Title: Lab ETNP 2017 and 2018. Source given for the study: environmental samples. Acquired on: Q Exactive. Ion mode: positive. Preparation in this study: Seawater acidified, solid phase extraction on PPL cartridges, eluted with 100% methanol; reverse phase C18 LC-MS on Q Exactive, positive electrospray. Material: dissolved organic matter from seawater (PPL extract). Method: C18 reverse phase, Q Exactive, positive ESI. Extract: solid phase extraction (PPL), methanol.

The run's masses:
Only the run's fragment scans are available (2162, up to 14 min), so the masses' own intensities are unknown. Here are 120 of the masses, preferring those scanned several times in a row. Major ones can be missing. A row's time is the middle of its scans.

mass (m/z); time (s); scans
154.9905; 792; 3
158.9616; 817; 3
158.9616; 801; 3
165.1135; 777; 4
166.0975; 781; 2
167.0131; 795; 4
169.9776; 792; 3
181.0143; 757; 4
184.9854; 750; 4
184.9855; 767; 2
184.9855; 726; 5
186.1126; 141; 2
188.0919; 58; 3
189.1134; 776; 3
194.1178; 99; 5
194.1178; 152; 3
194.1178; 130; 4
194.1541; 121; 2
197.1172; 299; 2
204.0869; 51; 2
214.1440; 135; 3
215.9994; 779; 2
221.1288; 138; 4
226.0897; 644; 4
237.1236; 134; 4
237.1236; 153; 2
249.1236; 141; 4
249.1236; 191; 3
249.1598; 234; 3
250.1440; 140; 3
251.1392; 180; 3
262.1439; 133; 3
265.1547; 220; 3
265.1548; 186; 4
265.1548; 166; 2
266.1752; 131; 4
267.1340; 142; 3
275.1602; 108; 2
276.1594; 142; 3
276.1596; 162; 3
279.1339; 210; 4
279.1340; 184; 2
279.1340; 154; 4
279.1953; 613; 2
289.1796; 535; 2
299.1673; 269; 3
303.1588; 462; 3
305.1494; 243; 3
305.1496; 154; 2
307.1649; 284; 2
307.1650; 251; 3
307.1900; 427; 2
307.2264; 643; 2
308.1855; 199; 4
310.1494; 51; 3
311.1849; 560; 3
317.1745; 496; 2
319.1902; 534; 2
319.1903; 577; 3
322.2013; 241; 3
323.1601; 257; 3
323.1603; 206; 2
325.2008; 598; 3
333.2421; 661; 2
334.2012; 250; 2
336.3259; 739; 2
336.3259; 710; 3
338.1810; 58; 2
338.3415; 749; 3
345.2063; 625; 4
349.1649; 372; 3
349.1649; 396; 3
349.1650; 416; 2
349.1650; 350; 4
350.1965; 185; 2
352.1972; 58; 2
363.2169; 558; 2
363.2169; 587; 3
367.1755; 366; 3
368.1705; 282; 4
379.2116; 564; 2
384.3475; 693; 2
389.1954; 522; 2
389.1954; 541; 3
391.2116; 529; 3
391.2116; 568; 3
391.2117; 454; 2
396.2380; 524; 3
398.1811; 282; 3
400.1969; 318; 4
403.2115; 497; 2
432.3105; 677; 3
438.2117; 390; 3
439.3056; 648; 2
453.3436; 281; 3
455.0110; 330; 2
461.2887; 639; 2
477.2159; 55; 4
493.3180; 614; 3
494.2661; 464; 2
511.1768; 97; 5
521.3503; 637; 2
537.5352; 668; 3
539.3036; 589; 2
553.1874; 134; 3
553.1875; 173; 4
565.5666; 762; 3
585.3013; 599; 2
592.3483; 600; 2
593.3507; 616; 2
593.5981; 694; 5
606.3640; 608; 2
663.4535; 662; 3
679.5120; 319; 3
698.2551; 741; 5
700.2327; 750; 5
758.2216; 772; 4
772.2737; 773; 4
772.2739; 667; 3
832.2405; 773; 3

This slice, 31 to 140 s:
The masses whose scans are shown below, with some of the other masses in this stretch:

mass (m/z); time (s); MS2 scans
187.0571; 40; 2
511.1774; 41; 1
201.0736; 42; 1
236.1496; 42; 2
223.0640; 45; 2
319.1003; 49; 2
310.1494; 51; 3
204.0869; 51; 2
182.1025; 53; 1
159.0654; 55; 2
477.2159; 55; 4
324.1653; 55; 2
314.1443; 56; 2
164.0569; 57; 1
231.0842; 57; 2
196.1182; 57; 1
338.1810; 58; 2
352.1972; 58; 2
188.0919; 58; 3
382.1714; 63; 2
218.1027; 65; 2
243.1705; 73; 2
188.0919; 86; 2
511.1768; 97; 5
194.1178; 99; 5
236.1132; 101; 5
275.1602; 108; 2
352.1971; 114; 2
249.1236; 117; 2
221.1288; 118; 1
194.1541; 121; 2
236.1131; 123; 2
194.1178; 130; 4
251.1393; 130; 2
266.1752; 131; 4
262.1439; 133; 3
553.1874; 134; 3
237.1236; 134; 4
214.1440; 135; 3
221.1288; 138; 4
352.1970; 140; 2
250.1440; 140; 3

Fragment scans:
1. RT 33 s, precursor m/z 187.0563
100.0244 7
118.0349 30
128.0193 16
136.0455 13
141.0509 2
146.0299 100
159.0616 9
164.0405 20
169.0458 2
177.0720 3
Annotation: Likely magnesium adduct ion: MgC5H11N2O4+.

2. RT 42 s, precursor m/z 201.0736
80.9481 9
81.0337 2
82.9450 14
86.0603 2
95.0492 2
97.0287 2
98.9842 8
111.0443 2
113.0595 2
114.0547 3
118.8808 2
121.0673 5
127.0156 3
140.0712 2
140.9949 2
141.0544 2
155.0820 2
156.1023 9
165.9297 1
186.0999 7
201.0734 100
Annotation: Best ion formula, uncertain: C7H14NaO5+. This spectrum alone may not be enough to confirm it.

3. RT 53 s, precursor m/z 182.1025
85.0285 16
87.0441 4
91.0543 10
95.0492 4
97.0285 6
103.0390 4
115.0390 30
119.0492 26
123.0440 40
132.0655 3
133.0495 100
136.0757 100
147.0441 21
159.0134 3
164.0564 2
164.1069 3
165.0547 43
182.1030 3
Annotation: Ion C6H16NO5+, likely [M+NH4]+ of C6H12O5; structure open. Some main peaks are unassigned, so the spectrum may be mixed.

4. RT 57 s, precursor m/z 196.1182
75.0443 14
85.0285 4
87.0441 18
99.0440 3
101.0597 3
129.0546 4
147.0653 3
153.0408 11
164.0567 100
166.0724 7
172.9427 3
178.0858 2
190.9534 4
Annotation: Ion C7H18NO5+, likely [M+NH4]+ of C7H14O5; structure open. Some main peaks are unassigned, so the spectrum may be mixed.

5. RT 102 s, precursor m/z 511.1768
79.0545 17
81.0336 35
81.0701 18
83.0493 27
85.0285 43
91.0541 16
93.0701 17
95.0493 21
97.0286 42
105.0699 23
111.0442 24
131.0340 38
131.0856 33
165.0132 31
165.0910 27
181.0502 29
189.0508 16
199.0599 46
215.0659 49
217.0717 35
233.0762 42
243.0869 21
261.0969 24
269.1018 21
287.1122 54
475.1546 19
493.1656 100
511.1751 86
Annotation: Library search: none. Candidate ion formulas, none certain: C19H31N2O14+, score 0.87. Under C19H31N2O14+: assigned product ions: 493.1656 C19H29N2O13+, 475.1546 C19H27N2O12+, 287.1122 C13H19O7+, 269.1018 C13H17O6+, 261.0969 C11H17O7+, 243.0869 C11H15O6+, 233.0762 C8H13N2O6+, 217.0717 C9H13O6+, 215.0659 C8H11N2O5+, 199.0599 C9H11O5+, 189.0508 C6H9N2O5+, 181.0502 C9H9O4+, 165.0910 C10H13O2+, 165.0132 C3H5N2O6+, 131.0856 C10H11+, 131.0340 C5H7O4+, 111.0442 C6H7O2+, 105.0699 C8H9+, 97.0286 C5H5O2+, 95.0493 C6H7O+, 93.0701 C7H9+, 91.0541 C7H7+, 85.0285 C4H5O2+, 83.0493 C5H7O+, 81.0701 C6H9+, 81.0336 C5H5O+, 79.0545 C6H7+. Precursor loses H2O to 493.1656, 2 H2O to 475.1546.

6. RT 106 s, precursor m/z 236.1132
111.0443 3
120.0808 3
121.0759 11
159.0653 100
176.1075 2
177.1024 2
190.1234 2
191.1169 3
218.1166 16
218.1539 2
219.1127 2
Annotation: Likely triacetin, CC(=O)OCC(COC(C)=O)OC(C)=O (C9H14O6, [M+NH4]+).
Annotated peaks:
- m/z 159.0653 C7H11O4+ loss of C2H7NO2
Ranked candidates for C9H14O6 [M+NH4]+:
- triacetin, CC(=O)OCC(COC(C)=O)OC(C)=O 0.79
- 1,1-diacetyloxypropan-2-yl acetate, CC(=O)OC(C)C(OC(C)=O)OC(C)=O 0.04
- other 0.17

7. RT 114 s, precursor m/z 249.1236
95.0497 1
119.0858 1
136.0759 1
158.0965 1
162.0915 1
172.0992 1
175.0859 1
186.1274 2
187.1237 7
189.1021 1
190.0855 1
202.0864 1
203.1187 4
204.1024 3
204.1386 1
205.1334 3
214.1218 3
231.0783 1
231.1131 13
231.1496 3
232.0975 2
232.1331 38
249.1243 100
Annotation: Best ion formula, uncertain: C13H17N2O3+.

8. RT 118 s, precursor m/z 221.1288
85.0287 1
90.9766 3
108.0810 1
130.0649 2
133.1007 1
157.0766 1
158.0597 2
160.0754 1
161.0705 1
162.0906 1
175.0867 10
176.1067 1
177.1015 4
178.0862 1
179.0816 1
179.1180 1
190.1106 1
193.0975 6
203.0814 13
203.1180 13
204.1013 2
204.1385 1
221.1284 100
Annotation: The ion is C12H17N2O2+.
Annotated peaks:
- m/z 85.0287 C4H5O2+
- m/z 108.0810 C7H10N+
- m/z 130.0649 C9H8N+ loss of C3H9NO2
- m/z 157.0766 C10H9N2+
- m/z 158.0597 C10H8NO+
- m/z 160.0754 C10H10NO+ loss of C2H7NO
- m/z 161.0705 C9H9N2O+ loss of C3H8O
- m/z 162.0906 C10H12NO+ loss of C2H5NO
- m/z 175.0867 C10H11N2O+ loss of C2H6O
- m/z 176.1067 C11H14NO+ loss of CH3NO
- m/z 177.1015 C10H13N2O+ loss of C2H4O
- m/z 178.0862 C10H12NO2+ loss of C2H5N
- m/z 179.0816 C9H11N2O2+ loss of C3H6
- m/z 179.1180 C10H15N2O+ loss of C2H2O
- m/z 193.0975 C10H13N2O2+ loss of C2H4
- m/z 203.1180 C12H15N2O+ loss of H2O
- m/z 204.1013 C12H14NO2+ loss of NH3
- m/z 221.1284 precursor

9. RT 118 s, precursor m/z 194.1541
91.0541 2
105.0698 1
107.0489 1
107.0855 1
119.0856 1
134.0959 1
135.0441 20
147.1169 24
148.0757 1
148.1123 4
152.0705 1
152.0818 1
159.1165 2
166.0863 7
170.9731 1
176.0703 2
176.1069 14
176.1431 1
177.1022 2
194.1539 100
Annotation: Ion C12H20NO+, likely [M+H]+ of C12H19NO; structure open.

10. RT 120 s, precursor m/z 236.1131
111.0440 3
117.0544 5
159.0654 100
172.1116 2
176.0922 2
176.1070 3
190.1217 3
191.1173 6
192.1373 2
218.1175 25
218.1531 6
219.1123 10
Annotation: Likely triacetin, CC(=O)OCC(COC(C)=O)OC(C)=O (C9H14O6, [M+NH4]+).
Annotated peaks:
- m/z 117.0544 C5H9O3+
- m/z 159.0654 C7H11O4+ loss of C2H7NO2
Ranked candidates for C9H14O6 [M+NH4]+:
- triacetin, CC(=O)OCC(COC(C)=O)OC(C)=O 0.79
- 1,1-diacetyloxypropan-2-yl acetate, CC(=O)OC(C)C(OC(C)=O)OC(C)=O 0.04
- other 0.17

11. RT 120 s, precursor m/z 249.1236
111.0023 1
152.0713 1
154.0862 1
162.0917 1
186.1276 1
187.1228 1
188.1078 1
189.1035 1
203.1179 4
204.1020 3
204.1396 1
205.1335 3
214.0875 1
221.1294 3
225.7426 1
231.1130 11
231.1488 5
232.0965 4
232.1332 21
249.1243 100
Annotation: The ion is C13H17N2O3+.
Annotated peaks:
- m/z 152.0713 C8H10NO2+ loss of C5H7NO
- m/z 154.0862 C8H12NO2+ loss of C5H5NO
- m/z 162.0917 C10H12NO+ loss of C3H5NO2
- m/z 187.1228 C12H15N2+ loss of CH2O3
- m/z 188.1078 C12H14NO+ loss of CH3NO2
- m/z 203.1179 C12H15N2O+ loss of CH2O2
- m/z 204.1020 C12H14NO2+ loss of CH3NO
- m/z 205.1335 C12H17N2O+ loss of CO2
- m/z 221.1294 C12H17N2O2+ loss of CO
- m/z 231.1130 C13H15N2O2+ loss of H2O
- m/z 232.0965 C13H14NO3+ loss of NH3
- m/z 249.1243 precursor

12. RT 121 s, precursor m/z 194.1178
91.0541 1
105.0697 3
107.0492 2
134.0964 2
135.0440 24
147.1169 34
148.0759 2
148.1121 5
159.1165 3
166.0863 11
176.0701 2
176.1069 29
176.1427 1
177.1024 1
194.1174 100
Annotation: The ion is C11H16NO2+.
Annotated peaks:
- m/z 105.0697 C8H9+ loss of C3H7NO2
- m/z 107.0492 C7H7O+ loss of C4H9NO
- m/z 134.0964 C9H12N+ loss of C2H4O2
- m/z 135.0440 C8H7O2+ loss of C3H9N
- m/z 148.0759 C9H10NO+ loss of C2H6O
- m/z 148.1121 C10H14N+ loss of CH2O2
- m/z 166.0863 C9H12NO2+ loss of C2H4
- m/z 176.1069 C11H14NO+ loss of H2O
- m/z 194.1174 precursor

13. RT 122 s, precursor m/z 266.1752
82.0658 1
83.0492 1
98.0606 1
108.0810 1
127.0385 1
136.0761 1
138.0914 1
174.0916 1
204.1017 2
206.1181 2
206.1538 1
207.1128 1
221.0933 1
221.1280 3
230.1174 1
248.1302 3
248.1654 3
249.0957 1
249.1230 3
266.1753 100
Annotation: The ion is C15H24NO3+.

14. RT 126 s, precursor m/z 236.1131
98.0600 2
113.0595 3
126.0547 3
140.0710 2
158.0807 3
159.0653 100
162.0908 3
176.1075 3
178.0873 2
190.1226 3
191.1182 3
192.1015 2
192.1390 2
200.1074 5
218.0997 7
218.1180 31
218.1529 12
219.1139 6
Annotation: Likely triacetin, CC(=O)OCC(COC(C)=O)OC(C)=O (C9H14O6, [M+NH4]+).
Annotated peaks:
- m/z 159.0653 C7H11O4+ loss of C2H7NO2
Ranked candidates for C9H14O6 [M+NH4]+:
- triacetin, CC(=O)OCC(COC(C)=O)OC(C)=O 0.79
- 1,1-diacetyloxypropan-2-yl acetate, CC(=O)OC(C)C(OC(C)=O)OC(C)=O 0.04
- other 0.17

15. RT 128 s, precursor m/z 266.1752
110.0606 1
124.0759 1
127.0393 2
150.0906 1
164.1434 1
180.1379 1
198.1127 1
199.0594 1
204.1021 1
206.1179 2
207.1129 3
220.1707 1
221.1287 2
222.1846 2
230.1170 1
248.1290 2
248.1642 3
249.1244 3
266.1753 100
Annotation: The ion is C15H24NO3+.
Annotated peaks:
- m/z 110.0606 C6H8NO+
- m/z 124.0759 C7H10NO+
- m/z 127.0393 C6H7O3+
- m/z 150.0906 C9H12NO+
- m/z 164.1434 C11H18N+
- m/z 180.1379 C11H18NO+ loss of C4H6O2
- m/z 198.1127 C10H16NO3+ loss of C5H8
- m/z 204.1021 C12H14NO2+
- m/z 206.1179 C12H16NO2+ loss of C3H8O
- m/z 222.1846 C14H24NO+ loss of CO2
- m/z 248.1642 C15H22NO2+ loss of H2O
- m/z 266.1753 precursor

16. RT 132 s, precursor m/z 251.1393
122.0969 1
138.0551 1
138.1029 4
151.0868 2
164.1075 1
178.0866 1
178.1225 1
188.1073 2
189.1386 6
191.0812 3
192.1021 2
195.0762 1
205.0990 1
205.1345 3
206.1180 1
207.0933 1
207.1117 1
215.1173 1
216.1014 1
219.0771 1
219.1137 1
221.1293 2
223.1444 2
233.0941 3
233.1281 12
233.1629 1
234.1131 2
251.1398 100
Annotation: The ion is C13H19N2O3+.
Annotated peaks:
- m/z 122.0969 C8H12N+
- m/z 138.0551 C7H8NO2+
- m/z 151.0868 C8H11N2O+
- m/z 164.1075 C10H14NO+ loss of C3H5NO2
- m/z 178.0866 C10H12NO2+ loss of C3H7NO
- m/z 178.1225 C11H16NO+ loss of C2H3NO2
- m/z 188.1073 C12H14NO+ loss of CH5NO2
- m/z 189.1386 C12H17N2+ loss of CH2O3
- m/z 191.0812 C10H11N2O2+ loss of C3H8O
- m/z 192.1021 C11H14NO2+ loss of C2H5NO
- m/z 195.0762 C9H11N2O3+ loss of C4H8
- m/z 205.1345 C12H17N2O+ loss of CH2O2
- m/z 206.1180 C12H16NO2+ loss of CH3NO
- m/z 215.1173 C13H15N2O+ loss of 2 H2O
- m/z 216.1014 C13H14NO2+ loss of H2O + NH3
- m/z 219.1137 C12H15N2O2+ loss of CH4O
- m/z 221.1293 C12H17N2O2+ loss of CH2O
- m/z 223.1444 C12H19N2O2+ loss of CO
- m/z 233.1281 C13H17N2O2+ loss of H2O
- m/z 234.1131 C13H16NO3+ loss of NH3
- m/z 251.1398 precursor

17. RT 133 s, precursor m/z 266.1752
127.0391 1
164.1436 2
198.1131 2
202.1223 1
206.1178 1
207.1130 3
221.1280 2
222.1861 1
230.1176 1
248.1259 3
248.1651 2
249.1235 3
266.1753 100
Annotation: The ion is C15H24NO3+.

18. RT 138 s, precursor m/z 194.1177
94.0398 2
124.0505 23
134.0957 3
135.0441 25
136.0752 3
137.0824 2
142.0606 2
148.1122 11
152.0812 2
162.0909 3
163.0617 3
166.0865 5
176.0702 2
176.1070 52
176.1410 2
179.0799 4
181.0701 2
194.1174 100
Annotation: Ion C11H16NO2+, likely [M+H]+ of C11H15NO2; structure open.
Annotated peaks:
- m/z 134.0957 C9H12N+ loss of C2H4O2
- m/z 135.0441 C8H7O2+ loss of C3H9N
- m/z 136.0752 C8H10NO+ loss of C3H6O
- m/z 148.1122 C10H14N+ loss of CH2O2
- m/z 162.0909 C10H12NO+ loss of CH4O
- m/z 166.0865 C9H12NO2+ loss of C2H4
- m/z 176.1070 C11H14NO+ loss of H2O
- m/z 194.1174 precursor

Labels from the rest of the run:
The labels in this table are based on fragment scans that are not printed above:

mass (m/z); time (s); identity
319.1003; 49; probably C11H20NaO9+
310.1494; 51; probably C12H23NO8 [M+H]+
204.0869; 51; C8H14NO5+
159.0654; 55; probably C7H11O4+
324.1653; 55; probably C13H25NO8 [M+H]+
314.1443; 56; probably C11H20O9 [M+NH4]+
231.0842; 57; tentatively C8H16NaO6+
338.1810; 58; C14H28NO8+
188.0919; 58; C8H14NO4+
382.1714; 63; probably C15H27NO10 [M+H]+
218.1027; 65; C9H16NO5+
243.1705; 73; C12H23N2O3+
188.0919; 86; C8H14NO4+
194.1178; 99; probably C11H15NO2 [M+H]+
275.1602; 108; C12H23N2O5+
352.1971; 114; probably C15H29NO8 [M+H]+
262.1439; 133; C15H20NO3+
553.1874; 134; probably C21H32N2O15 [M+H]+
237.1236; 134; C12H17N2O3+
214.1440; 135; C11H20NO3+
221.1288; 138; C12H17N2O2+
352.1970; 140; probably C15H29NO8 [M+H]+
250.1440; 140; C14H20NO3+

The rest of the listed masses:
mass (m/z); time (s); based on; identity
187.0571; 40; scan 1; probably a magnesium adduct ion
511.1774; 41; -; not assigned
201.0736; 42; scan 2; tentatively C7H14NaO5+
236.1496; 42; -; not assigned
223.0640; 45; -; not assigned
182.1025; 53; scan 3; probably C6H12O5 [M+NH4]+ (the spectrum may be mixed)
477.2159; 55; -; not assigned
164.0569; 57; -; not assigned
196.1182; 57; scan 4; probably C7H14O5 [M+NH4]+ (the spectrum may be mixed)
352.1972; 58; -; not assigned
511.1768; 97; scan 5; not assigned
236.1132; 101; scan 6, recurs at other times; likely triacetin, C9H14O6 [M+NH4]+ (perhaps background, or a peak's tail)
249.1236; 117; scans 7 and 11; tentatively C13H17N2O3+
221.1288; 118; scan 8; C12H17N2O2+
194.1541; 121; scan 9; probably C12H19NO [M+H]+
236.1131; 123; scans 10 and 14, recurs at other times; likely triacetin, C9H14O6 [M+NH4]+ (perhaps background, or a peak's tail)
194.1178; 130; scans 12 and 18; probably C11H15NO2 [M+H]+
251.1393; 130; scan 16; C13H19N2O3+
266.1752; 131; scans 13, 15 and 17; probably C15H24NO3+